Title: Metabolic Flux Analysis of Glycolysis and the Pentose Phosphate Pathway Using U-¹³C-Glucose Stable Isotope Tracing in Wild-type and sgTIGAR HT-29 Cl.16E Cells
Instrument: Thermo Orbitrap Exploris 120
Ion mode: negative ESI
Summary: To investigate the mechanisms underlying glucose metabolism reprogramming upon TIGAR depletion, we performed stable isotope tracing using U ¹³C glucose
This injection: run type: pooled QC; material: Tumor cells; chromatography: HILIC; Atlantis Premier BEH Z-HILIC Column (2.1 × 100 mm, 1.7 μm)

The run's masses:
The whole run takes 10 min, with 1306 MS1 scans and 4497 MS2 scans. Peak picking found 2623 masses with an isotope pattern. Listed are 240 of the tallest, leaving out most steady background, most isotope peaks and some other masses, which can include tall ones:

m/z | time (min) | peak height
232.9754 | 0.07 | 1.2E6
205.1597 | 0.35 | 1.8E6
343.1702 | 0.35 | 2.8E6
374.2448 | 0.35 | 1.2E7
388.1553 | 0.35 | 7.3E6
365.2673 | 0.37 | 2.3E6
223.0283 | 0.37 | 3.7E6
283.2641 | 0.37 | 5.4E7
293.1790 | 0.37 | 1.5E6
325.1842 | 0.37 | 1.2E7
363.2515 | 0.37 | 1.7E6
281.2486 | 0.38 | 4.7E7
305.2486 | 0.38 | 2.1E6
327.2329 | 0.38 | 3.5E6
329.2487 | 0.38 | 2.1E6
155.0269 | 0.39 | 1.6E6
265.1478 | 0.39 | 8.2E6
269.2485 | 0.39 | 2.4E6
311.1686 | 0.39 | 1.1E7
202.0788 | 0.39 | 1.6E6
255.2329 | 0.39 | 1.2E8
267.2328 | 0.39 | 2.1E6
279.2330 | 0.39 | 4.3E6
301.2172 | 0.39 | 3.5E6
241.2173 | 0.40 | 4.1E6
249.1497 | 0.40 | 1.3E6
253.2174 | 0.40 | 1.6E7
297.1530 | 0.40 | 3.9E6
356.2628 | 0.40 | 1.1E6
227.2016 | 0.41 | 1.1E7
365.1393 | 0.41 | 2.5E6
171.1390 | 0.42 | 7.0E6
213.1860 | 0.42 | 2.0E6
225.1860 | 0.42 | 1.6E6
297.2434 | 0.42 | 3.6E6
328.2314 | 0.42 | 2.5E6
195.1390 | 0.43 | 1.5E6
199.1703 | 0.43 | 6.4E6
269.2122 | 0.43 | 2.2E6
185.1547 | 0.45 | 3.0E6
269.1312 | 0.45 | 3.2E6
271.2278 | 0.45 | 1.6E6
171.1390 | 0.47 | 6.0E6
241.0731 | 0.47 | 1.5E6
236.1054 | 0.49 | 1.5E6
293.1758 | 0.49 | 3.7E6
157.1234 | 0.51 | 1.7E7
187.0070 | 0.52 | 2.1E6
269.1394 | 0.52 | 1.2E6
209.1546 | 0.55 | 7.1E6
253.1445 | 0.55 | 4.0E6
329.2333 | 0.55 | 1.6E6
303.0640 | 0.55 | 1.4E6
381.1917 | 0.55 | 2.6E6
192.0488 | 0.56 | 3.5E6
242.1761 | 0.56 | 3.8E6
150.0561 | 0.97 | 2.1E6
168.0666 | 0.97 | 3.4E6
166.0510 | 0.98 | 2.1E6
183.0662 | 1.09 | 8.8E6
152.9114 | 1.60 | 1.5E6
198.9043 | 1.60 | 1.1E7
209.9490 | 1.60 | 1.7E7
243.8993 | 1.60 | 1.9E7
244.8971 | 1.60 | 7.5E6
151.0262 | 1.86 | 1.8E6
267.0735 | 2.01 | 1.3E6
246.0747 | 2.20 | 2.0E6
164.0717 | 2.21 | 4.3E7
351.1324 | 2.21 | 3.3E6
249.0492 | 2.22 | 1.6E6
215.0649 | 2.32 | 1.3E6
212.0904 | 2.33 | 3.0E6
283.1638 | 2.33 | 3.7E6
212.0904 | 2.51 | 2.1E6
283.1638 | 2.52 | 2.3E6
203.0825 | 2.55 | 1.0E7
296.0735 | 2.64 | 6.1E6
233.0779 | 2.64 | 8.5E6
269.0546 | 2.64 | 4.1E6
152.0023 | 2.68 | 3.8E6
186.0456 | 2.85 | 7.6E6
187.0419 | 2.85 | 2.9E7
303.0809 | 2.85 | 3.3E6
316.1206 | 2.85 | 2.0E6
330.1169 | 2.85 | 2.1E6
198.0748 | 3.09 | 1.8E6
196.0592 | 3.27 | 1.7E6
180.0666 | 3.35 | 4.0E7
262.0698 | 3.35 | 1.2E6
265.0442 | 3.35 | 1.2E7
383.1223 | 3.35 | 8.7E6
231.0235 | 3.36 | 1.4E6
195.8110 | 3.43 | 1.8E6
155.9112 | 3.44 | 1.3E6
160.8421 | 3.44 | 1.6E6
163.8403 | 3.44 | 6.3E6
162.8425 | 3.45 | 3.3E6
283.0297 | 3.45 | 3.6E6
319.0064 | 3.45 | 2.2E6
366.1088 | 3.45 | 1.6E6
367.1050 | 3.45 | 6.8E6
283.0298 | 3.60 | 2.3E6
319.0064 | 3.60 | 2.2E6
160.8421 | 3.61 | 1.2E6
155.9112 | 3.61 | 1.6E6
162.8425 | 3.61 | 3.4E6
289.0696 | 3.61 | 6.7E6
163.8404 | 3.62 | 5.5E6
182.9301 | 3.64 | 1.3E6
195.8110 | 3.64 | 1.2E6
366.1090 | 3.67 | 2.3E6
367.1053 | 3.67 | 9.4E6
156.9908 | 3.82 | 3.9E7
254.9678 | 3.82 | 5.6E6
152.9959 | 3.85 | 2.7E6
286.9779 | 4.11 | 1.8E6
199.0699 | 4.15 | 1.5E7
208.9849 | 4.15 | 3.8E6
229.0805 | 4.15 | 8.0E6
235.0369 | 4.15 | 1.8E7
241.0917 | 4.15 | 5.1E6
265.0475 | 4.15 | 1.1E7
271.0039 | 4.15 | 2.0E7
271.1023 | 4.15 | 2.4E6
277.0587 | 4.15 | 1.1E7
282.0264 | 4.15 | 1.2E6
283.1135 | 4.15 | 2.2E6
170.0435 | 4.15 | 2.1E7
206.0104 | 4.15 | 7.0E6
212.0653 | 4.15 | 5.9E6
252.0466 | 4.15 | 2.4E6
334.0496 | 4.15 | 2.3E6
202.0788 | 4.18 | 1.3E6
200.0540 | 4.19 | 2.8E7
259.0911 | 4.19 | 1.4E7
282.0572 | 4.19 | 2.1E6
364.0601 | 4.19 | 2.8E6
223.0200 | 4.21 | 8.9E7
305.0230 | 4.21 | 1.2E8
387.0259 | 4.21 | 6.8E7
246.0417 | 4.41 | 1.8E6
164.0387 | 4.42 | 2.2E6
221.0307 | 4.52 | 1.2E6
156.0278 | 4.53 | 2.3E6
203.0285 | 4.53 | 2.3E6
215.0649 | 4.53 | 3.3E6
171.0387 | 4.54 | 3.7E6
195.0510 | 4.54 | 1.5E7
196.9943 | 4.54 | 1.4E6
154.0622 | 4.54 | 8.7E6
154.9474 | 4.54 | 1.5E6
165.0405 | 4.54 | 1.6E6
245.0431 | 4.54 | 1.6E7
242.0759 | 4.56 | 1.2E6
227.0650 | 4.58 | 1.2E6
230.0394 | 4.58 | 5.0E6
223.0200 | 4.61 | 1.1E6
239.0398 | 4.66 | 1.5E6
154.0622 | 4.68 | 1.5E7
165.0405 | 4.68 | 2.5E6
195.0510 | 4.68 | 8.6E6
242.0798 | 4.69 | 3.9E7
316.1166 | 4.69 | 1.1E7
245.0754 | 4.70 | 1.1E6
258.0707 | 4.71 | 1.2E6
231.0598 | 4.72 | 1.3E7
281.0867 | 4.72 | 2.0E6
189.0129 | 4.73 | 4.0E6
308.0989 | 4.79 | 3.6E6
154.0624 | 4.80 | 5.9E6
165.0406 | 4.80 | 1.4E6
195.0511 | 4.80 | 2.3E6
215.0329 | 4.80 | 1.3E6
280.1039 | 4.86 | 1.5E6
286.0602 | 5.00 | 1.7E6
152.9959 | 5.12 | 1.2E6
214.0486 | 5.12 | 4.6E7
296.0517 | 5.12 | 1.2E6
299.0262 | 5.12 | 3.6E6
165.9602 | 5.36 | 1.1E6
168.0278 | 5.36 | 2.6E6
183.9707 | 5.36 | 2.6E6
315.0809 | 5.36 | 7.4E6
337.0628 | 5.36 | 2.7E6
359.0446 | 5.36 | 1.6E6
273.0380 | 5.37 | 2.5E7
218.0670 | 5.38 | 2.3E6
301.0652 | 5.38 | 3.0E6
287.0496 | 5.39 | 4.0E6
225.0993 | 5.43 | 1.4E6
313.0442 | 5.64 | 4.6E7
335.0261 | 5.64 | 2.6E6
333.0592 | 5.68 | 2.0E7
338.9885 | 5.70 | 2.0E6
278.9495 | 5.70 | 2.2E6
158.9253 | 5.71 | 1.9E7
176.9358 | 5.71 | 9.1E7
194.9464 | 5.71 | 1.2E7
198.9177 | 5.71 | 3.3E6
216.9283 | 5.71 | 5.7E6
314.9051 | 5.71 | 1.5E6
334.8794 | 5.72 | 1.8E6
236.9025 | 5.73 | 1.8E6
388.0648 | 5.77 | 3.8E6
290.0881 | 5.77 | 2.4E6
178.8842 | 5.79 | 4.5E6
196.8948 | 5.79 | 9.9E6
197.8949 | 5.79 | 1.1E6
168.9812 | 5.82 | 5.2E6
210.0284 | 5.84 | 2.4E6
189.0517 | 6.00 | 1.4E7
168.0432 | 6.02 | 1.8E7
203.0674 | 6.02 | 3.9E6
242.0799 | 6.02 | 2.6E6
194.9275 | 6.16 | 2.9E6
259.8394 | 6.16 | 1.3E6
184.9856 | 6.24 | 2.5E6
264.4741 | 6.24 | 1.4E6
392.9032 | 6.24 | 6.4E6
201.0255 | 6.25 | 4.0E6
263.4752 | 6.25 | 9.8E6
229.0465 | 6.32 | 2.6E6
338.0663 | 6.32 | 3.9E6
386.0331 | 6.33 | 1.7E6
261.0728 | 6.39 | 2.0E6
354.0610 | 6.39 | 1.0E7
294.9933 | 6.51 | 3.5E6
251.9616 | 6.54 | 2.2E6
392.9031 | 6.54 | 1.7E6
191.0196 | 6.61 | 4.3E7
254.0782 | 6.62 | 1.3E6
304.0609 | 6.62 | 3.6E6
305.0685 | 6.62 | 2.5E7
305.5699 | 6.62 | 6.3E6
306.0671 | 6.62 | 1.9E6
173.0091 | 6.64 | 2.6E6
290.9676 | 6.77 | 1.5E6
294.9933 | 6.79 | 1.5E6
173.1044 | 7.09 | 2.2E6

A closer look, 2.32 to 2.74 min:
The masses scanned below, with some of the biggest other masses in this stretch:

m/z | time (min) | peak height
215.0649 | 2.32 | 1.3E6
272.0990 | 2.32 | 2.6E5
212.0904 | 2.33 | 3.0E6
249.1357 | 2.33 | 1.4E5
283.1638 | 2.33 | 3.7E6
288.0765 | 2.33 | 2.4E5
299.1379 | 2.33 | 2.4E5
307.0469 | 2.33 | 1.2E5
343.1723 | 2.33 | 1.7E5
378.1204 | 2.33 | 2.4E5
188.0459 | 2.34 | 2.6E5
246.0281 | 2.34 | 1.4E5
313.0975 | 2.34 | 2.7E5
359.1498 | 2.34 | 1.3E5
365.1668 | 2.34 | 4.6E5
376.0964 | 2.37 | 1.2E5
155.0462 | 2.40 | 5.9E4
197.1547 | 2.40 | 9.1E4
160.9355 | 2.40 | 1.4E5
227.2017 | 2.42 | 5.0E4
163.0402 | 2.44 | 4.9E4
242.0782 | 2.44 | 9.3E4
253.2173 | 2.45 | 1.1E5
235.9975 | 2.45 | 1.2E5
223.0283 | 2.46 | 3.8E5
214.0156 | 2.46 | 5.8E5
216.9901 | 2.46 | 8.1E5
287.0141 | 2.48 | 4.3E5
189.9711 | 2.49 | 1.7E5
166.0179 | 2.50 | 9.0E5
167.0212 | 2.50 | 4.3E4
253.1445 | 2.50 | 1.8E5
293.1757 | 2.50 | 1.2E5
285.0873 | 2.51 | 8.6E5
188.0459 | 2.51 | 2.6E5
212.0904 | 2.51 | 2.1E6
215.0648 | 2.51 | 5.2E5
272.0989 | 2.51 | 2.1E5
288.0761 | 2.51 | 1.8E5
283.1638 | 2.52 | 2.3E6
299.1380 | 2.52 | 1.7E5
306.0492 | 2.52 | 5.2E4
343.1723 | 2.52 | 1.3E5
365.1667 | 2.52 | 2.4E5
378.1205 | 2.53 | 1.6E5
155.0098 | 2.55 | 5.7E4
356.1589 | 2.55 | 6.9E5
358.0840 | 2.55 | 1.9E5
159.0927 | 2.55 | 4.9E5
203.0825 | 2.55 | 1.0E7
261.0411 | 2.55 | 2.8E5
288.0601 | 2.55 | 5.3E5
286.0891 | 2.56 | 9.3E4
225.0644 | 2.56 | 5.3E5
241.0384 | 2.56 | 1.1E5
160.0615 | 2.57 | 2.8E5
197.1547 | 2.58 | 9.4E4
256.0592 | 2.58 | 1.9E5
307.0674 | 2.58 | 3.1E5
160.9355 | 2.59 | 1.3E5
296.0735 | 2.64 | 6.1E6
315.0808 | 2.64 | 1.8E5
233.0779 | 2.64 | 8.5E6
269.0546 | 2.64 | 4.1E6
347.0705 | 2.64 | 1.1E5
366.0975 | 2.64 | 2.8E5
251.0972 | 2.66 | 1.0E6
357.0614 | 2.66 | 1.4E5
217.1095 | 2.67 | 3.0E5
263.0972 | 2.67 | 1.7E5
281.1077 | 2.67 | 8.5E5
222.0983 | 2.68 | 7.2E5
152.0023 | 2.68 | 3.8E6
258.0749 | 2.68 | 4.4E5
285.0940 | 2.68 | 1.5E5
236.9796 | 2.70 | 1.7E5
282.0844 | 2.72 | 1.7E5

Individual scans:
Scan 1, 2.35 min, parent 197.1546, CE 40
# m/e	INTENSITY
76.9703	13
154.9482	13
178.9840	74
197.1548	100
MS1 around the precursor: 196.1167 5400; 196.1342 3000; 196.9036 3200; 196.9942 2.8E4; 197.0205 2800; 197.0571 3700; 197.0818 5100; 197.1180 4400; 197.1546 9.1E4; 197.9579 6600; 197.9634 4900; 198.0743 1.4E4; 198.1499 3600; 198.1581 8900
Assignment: Ion formula probably C12H21O2-.

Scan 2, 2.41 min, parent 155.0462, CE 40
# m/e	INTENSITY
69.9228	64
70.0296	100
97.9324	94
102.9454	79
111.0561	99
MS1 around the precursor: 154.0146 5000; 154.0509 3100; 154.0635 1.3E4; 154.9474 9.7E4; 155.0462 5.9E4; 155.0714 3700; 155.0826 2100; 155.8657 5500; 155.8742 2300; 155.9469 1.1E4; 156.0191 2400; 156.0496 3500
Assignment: The ion is C6H7N2O3-. The spectrum may be mixed.

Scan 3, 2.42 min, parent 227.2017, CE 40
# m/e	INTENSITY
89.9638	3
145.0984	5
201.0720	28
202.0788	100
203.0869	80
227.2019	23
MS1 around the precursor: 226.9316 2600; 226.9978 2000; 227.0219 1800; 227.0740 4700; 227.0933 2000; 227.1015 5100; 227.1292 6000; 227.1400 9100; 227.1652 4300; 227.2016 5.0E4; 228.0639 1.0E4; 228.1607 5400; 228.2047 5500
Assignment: The ion is C14H27O2-. Much of the strong signal is not assigned to this ion.

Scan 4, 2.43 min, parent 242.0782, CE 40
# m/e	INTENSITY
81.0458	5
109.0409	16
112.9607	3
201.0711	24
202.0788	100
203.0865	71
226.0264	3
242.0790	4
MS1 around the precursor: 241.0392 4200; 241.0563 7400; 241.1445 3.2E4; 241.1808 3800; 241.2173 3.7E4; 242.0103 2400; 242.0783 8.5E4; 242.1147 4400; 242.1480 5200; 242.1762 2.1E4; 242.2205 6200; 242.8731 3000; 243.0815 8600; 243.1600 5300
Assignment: Low-mass fragments fit 109.0409 C5H5N2O-, 81.0458 C4H5N2-. No confident formula. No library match.

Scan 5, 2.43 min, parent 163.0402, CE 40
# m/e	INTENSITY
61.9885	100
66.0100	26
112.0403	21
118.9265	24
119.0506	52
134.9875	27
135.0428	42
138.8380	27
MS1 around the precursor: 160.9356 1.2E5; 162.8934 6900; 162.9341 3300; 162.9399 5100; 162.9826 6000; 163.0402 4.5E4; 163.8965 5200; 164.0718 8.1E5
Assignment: The ion is C9H7O3-.

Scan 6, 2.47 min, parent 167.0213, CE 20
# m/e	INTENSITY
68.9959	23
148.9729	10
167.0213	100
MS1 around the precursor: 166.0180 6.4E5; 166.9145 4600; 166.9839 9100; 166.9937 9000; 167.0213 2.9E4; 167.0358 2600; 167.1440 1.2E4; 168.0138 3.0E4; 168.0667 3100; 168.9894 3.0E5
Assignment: The ion is C4H8NO4S-. What was isolated is the M+1 isotope of that ion. The spectrum may be mixed.

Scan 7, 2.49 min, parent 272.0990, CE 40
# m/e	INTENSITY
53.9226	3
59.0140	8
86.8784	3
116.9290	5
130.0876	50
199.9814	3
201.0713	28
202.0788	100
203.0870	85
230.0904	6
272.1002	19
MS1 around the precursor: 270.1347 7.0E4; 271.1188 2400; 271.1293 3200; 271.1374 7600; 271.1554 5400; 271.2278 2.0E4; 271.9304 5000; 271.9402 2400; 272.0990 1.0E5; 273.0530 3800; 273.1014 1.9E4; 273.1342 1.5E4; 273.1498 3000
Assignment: Low-mass fragments fit 59.0140 C2H3O2-. No confident formula. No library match.

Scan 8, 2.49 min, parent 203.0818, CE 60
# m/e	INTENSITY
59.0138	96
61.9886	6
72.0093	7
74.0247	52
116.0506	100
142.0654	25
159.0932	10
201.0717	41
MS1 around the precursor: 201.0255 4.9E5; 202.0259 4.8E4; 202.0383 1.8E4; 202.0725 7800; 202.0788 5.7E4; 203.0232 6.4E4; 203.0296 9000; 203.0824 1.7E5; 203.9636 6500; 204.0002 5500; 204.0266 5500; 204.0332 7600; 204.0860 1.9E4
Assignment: Precursor loses CO2 to 159.0932. Low-mass fragments fit 159.0932 C10H11N2-, 116.0506 C8H6N-, 74.0247 C2H4NO2-, 72.0093 C2H2NO2-, 59.0138 C2H3O2-. No confident formula. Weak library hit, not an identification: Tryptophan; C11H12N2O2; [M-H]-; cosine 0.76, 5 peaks. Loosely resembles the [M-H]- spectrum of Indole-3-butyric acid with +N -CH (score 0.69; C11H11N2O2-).

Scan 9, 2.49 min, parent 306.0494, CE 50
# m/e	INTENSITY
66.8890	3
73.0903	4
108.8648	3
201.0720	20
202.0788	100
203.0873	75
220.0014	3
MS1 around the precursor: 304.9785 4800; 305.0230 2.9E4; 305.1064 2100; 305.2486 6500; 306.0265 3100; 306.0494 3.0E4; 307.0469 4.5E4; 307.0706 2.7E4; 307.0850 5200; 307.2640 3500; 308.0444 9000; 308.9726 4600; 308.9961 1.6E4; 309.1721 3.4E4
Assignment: Tentative formulas, best first: C16H11ClF2NO-, score 0.21. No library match.

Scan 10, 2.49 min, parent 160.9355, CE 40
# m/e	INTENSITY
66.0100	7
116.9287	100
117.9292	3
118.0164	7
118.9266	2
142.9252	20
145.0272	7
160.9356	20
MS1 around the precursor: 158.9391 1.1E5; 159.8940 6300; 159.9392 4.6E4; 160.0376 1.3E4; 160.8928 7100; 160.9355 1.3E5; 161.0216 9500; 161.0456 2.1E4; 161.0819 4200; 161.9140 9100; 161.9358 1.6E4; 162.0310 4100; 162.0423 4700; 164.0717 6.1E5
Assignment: Reads as inorganic or metal-containing ion.

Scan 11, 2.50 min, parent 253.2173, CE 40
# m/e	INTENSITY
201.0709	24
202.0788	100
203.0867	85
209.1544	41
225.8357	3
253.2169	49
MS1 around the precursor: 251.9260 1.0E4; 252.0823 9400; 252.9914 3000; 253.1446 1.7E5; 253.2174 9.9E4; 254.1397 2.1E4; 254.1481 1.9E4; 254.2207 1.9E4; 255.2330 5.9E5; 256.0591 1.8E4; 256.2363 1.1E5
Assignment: Ion C16H29O2-, likely [M-H]- of C16H30O2; structure open. Much of the strong signal is not assigned to this ion. The spectrum may be mixed.

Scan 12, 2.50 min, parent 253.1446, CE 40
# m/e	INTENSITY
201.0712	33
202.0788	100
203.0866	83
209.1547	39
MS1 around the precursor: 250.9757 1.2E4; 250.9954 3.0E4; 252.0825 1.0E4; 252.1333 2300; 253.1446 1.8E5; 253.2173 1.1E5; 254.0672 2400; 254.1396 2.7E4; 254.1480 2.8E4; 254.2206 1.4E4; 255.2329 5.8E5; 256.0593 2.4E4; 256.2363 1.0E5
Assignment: The ion is C14H21O4-. A better scan would help confirm this. Much of the strong signal is not assigned to this ion.

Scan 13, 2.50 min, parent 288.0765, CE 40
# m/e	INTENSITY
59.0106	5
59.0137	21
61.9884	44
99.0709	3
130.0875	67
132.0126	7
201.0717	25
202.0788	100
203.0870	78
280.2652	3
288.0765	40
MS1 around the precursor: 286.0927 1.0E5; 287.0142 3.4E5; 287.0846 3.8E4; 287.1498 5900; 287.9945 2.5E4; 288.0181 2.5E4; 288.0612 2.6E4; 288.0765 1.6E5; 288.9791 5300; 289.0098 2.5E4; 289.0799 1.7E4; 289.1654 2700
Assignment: Low-mass fragments fit 130.0875 C6H12NO2-, 59.0137 C2H3O2-. No confident formula. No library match.

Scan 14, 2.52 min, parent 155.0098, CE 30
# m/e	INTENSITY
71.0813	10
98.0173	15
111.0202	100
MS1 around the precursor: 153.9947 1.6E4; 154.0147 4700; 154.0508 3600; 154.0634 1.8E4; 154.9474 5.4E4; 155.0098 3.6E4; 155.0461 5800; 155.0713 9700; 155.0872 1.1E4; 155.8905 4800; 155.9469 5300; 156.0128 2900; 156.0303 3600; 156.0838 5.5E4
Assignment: Ion C5H3N2O4-, likely [M-H]- of C5H4N2O4; structure open.
Annotated peaks:
- m/z 111.0202 C4H3N2O2- (loss of CO2)
Ranked candidates for C5H4N2O4 [M-H]-:
- Orotic acid, O=C(O)c1cc(O)nc(O)n1: 0.36
- 2,4-dihydroxypyrimidine-5-carboxylic acid, O=C(O)c1c[nH]c(=O)[nH]c1=O: 0.04
- 1H-pyrazole-3,5-dicarboxylic acid, O=C(O)c1cc(C(=O)O)[nH]n1: 0.03
- something else: 0.57

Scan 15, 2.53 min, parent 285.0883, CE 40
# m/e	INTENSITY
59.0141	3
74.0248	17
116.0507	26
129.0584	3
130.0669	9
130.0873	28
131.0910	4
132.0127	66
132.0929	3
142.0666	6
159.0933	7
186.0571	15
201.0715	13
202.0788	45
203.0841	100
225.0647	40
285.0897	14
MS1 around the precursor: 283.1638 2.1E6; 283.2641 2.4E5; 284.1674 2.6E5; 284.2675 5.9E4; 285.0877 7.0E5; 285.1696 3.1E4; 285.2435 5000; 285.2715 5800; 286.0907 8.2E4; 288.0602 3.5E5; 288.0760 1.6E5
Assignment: Low-mass fragments fit 159.0933 C10H11N2-, 142.0666 C10H8N-, 130.0873 C6H12NO2-, 116.0507 C8H6N-, 74.0248 C2H4NO2-. No confident formula. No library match.

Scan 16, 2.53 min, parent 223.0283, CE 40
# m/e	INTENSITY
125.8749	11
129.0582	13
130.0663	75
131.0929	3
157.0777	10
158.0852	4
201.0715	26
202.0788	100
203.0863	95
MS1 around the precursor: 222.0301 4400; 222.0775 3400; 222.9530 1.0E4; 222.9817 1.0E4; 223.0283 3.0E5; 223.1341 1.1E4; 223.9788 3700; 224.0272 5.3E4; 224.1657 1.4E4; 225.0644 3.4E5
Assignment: Low-mass fragments fit 130.0663 C9H8N-. No confident formula. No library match.

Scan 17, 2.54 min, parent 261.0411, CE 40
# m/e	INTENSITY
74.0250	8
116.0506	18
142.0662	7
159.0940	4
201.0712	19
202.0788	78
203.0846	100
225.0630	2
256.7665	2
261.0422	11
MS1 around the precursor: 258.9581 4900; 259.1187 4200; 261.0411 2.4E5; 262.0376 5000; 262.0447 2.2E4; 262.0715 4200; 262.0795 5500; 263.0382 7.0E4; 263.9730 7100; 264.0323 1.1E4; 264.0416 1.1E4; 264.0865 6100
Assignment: Low-mass fragments fit 74.0250 C2H4NO2-. No confident formula. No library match.

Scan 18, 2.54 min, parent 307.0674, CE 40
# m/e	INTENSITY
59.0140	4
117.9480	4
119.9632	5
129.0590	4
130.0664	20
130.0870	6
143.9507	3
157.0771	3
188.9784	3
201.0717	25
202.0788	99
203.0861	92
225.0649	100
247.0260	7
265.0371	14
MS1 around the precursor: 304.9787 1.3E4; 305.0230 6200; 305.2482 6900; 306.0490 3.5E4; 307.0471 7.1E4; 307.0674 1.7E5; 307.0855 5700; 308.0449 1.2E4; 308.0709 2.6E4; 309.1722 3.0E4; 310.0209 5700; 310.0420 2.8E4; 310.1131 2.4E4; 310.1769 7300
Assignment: No confident formula. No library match.

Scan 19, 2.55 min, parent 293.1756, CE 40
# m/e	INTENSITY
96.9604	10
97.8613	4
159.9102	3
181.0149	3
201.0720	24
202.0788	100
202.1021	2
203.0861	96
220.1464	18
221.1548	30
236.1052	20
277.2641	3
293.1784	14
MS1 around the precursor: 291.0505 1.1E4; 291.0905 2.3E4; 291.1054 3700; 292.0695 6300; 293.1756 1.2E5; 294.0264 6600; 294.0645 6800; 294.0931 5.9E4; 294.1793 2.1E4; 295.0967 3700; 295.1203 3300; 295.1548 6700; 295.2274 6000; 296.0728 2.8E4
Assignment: Ion formula probably C17H25O4-. Much of the strong signal is not assigned to this ion.

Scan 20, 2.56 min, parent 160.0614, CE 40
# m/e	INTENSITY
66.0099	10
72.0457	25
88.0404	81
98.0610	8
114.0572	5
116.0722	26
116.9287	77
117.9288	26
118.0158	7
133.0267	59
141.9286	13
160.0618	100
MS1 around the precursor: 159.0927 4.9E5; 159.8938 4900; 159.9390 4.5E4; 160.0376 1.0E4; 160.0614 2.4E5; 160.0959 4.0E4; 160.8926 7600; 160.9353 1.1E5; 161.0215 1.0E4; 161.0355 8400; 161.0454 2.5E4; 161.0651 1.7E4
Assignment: The ion is C6H10NO4-.

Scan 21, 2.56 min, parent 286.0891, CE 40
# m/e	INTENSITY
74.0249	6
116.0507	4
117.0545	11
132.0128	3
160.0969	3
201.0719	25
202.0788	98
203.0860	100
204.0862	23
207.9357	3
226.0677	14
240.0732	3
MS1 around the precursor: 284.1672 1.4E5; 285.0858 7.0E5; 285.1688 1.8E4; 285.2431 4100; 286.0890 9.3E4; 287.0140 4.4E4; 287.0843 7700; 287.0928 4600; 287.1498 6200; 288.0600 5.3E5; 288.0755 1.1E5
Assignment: Precursor loses C2H4O2 to 226.0677. Low-mass fragments fit 74.0249 C2H4NO2-. No confident formula. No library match.

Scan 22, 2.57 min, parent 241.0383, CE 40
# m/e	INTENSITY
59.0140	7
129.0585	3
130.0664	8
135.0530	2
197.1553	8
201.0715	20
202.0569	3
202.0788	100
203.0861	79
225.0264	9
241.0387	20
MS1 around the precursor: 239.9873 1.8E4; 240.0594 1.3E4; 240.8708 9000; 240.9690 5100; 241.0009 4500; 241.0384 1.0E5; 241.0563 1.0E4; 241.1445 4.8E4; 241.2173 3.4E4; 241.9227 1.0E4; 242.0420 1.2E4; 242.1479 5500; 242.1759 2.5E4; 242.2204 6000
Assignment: Low-mass fragments fit 130.0664 C9H8N-, 59.0140 C2H3O2-. No confident formula. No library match. The spectrum may be mixed.

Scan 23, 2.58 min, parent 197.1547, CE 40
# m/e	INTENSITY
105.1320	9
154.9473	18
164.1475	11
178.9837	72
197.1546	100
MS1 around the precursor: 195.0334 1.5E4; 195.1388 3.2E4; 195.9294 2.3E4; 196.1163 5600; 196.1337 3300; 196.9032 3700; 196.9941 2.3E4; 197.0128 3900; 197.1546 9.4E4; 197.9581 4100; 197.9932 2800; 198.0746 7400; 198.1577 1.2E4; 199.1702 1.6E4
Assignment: The ion is C12H21O2-.

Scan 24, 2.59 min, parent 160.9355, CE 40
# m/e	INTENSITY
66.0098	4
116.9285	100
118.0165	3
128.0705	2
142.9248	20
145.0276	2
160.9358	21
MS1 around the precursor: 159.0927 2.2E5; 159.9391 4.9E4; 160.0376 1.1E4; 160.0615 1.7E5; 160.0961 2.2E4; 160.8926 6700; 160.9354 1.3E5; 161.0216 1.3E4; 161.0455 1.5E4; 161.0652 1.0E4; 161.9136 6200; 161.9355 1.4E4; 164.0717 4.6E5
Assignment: Reads as inorganic or metal-containing ion.

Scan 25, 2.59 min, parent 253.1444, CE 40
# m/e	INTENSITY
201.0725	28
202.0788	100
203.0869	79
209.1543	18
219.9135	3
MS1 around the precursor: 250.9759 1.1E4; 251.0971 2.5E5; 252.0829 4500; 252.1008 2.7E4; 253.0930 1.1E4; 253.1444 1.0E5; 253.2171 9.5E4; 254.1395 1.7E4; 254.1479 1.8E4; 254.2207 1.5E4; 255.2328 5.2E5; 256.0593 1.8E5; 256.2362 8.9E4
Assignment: The ion is C14H21O4-. A better scan would help confirm this. Much of the strong signal is not assigned to this ion. The spectrum may be mixed.

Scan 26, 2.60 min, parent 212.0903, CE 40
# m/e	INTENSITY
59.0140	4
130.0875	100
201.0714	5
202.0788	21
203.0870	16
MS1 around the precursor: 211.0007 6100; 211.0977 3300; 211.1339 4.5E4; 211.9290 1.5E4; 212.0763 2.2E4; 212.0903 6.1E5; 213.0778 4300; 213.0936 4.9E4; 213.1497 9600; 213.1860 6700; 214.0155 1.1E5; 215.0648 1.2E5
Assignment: Ion formula probably C10H14NO4-.
Annotated peaks:
- m/z 130.0875 C6H12NO2- (loss of C4H2O2)

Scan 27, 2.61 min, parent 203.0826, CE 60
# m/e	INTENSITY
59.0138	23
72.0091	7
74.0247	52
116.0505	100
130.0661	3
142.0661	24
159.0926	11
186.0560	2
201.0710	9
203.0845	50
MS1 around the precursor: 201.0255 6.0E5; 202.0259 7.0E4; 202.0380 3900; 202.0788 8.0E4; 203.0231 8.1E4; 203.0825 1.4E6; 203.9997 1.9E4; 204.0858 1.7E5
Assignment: Putatively Tryptophan (C11H12N2O2, [M-H]-): c1cccc2[nH]cc(CC(N)C(=O)O)c12 No standard was run, so an isomer is possible.
Annotated peaks:
- m/z 72.0091 C2H2NO2-
- m/z 74.0247 C2H4NO2- glycinate
- m/z 116.0505 C8H6N- (loss of C3H5NO2)
- m/z 130.0661 C9H8N- (loss of C2H3NO2)
- m/z 142.0661 C10H8N- (loss of CH3NO2)
- m/z 159.0926 C10H11N2- (loss of CO2)
- m/z 186.0560 C11H8NO2- (loss of NH3)

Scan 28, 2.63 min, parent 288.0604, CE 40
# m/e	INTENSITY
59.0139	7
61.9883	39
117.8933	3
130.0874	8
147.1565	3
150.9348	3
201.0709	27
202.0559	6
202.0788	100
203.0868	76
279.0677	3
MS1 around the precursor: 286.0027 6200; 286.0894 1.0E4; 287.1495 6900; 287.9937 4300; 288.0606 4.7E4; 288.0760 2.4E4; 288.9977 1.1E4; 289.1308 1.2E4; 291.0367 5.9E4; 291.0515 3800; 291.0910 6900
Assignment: Low-mass fragments fit 59.0139 C2H3O2-. No confident formula. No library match.

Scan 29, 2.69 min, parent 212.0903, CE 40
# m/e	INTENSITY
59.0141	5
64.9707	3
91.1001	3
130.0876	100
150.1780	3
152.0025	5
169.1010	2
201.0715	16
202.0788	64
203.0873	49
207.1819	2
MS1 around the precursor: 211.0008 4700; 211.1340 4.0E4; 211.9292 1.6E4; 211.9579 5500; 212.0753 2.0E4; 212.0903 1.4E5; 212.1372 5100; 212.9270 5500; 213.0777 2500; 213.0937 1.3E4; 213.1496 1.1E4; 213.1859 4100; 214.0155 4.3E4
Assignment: Ion formula probably C10H14NO4-. Much of the strong signal is not assigned to this ion.

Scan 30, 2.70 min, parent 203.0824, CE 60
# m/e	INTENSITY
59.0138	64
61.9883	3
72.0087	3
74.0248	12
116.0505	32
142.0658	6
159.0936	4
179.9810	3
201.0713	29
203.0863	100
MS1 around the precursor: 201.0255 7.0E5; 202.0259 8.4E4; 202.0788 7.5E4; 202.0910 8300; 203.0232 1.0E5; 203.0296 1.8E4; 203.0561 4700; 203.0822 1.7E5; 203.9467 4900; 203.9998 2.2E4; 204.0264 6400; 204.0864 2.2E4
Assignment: Low-mass fragments fit 116.0505 C8H6N-, 72.0087 C2H2NO2-, 59.0138 C2H3O2-. No confident formula. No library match.

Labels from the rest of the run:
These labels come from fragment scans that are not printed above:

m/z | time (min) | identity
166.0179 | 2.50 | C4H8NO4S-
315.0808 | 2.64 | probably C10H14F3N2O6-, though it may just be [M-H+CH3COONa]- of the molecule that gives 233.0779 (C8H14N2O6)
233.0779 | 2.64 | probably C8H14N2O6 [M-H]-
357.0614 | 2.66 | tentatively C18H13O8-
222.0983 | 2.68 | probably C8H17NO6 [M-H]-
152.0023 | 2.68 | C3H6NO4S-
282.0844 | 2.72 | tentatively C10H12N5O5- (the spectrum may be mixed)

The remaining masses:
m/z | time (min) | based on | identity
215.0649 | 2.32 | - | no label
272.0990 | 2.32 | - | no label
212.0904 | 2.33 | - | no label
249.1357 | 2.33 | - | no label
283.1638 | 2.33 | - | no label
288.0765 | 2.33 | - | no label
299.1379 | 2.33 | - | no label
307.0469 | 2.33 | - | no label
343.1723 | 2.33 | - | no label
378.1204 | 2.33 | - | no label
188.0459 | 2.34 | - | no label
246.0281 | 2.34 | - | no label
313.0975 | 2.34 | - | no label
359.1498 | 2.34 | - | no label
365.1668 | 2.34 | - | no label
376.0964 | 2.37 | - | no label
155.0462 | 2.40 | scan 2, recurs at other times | probably C6H7N2O3- (the spectrum may be mixed) (perhaps background, or a peak's tail)
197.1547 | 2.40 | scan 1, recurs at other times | tentatively C12H21O2- (perhaps background, or a peak's tail)
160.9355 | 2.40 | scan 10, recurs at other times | probably an inorganic or metal-containing ion (perhaps background, or a peak's tail)
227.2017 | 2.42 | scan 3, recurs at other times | probably C14H27O2- (the spectrum may be mixed) (perhaps background, or a peak's tail)
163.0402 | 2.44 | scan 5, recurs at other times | probably C9H7O3- (perhaps background, or a peak's tail)
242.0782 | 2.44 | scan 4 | no label
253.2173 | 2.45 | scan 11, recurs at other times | probably C16H30O2 [M-H]- (the spectrum may be mixed) (perhaps background, or a peak's tail)
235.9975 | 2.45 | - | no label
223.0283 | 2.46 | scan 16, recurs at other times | no label (perhaps background, or a peak's tail)
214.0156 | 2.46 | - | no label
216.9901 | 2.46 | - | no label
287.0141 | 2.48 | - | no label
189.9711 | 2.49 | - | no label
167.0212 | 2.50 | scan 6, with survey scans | probably an isotope peak of 166.0179
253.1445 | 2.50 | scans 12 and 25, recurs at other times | probably C14H21O4- (the spectrum may be mixed) (perhaps background, or a peak's tail)
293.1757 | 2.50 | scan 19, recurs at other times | tentatively C17H25O4- (the spectrum may be mixed) (perhaps background, or a peak's tail)
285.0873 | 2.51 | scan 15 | no label
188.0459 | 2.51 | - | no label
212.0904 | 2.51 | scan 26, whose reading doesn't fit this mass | no label
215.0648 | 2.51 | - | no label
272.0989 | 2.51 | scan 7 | no label
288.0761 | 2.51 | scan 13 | no label
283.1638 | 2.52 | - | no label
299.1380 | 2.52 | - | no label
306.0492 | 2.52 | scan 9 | no label
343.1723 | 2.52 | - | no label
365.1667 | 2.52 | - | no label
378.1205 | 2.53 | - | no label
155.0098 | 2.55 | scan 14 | probably C5H4N2O4 [M-H]-
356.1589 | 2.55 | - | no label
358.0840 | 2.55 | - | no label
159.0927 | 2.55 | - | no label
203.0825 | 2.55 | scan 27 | putatively Tryptophan, C11H12N2O2 [M-H]-
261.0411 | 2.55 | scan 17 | no label
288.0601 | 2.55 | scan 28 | no label
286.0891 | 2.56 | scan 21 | no label
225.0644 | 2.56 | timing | probably [M+Na-2H]- of the molecule that gives 203.0825 (putatively Tryptophan)
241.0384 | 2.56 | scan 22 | no label
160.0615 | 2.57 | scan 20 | probably C6H10NO4-
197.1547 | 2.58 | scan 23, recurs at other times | probably C12H21O2- (perhaps background, or a peak's tail)
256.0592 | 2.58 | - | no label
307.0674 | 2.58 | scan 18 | no label
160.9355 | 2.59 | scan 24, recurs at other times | probably an inorganic or metal-containing ion (perhaps background, or a peak's tail)
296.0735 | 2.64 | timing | probably [M+NO3]- of the molecule that gives 233.0779 (C8H14N2O6)
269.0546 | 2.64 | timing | probably [M+Cl]- of the molecule that gives 233.0779 (C8H14N2O6)
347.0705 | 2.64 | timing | probably [M+CF3COO]- of the molecule that gives 233.0779 (C8H14N2O6)
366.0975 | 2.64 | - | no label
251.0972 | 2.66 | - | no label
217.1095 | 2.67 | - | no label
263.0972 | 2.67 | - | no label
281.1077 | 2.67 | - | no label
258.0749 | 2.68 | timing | probably [M+Cl]- of the molecule that gives 222.0983 (C8H17NO6)
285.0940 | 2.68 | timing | probably [M+NO3]- of the molecule that gives 222.0983 (C8H17NO6)
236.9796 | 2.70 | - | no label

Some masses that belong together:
- At 2.55 min, 2 masses probably come from one molecule, putatively Tryptophan (C11H12N2O2): 203.0825 [M-H]- and 225.0644 [M+Na-2H]-.
- At 2.64 min, 4 masses probably come from one molecule, C8H14N2O6: 233.0779 [M-H]-, 269.0546 [M+Cl]-, 296.0735 [M+NO3]- and 347.0705 [M+CF3COO]-.
- At 2.68 min, 3 masses probably come from one molecule, C8H17NO6: 222.0983 [M-H]-, 258.0749 [M+Cl]- and 285.0940 [M+NO3]-.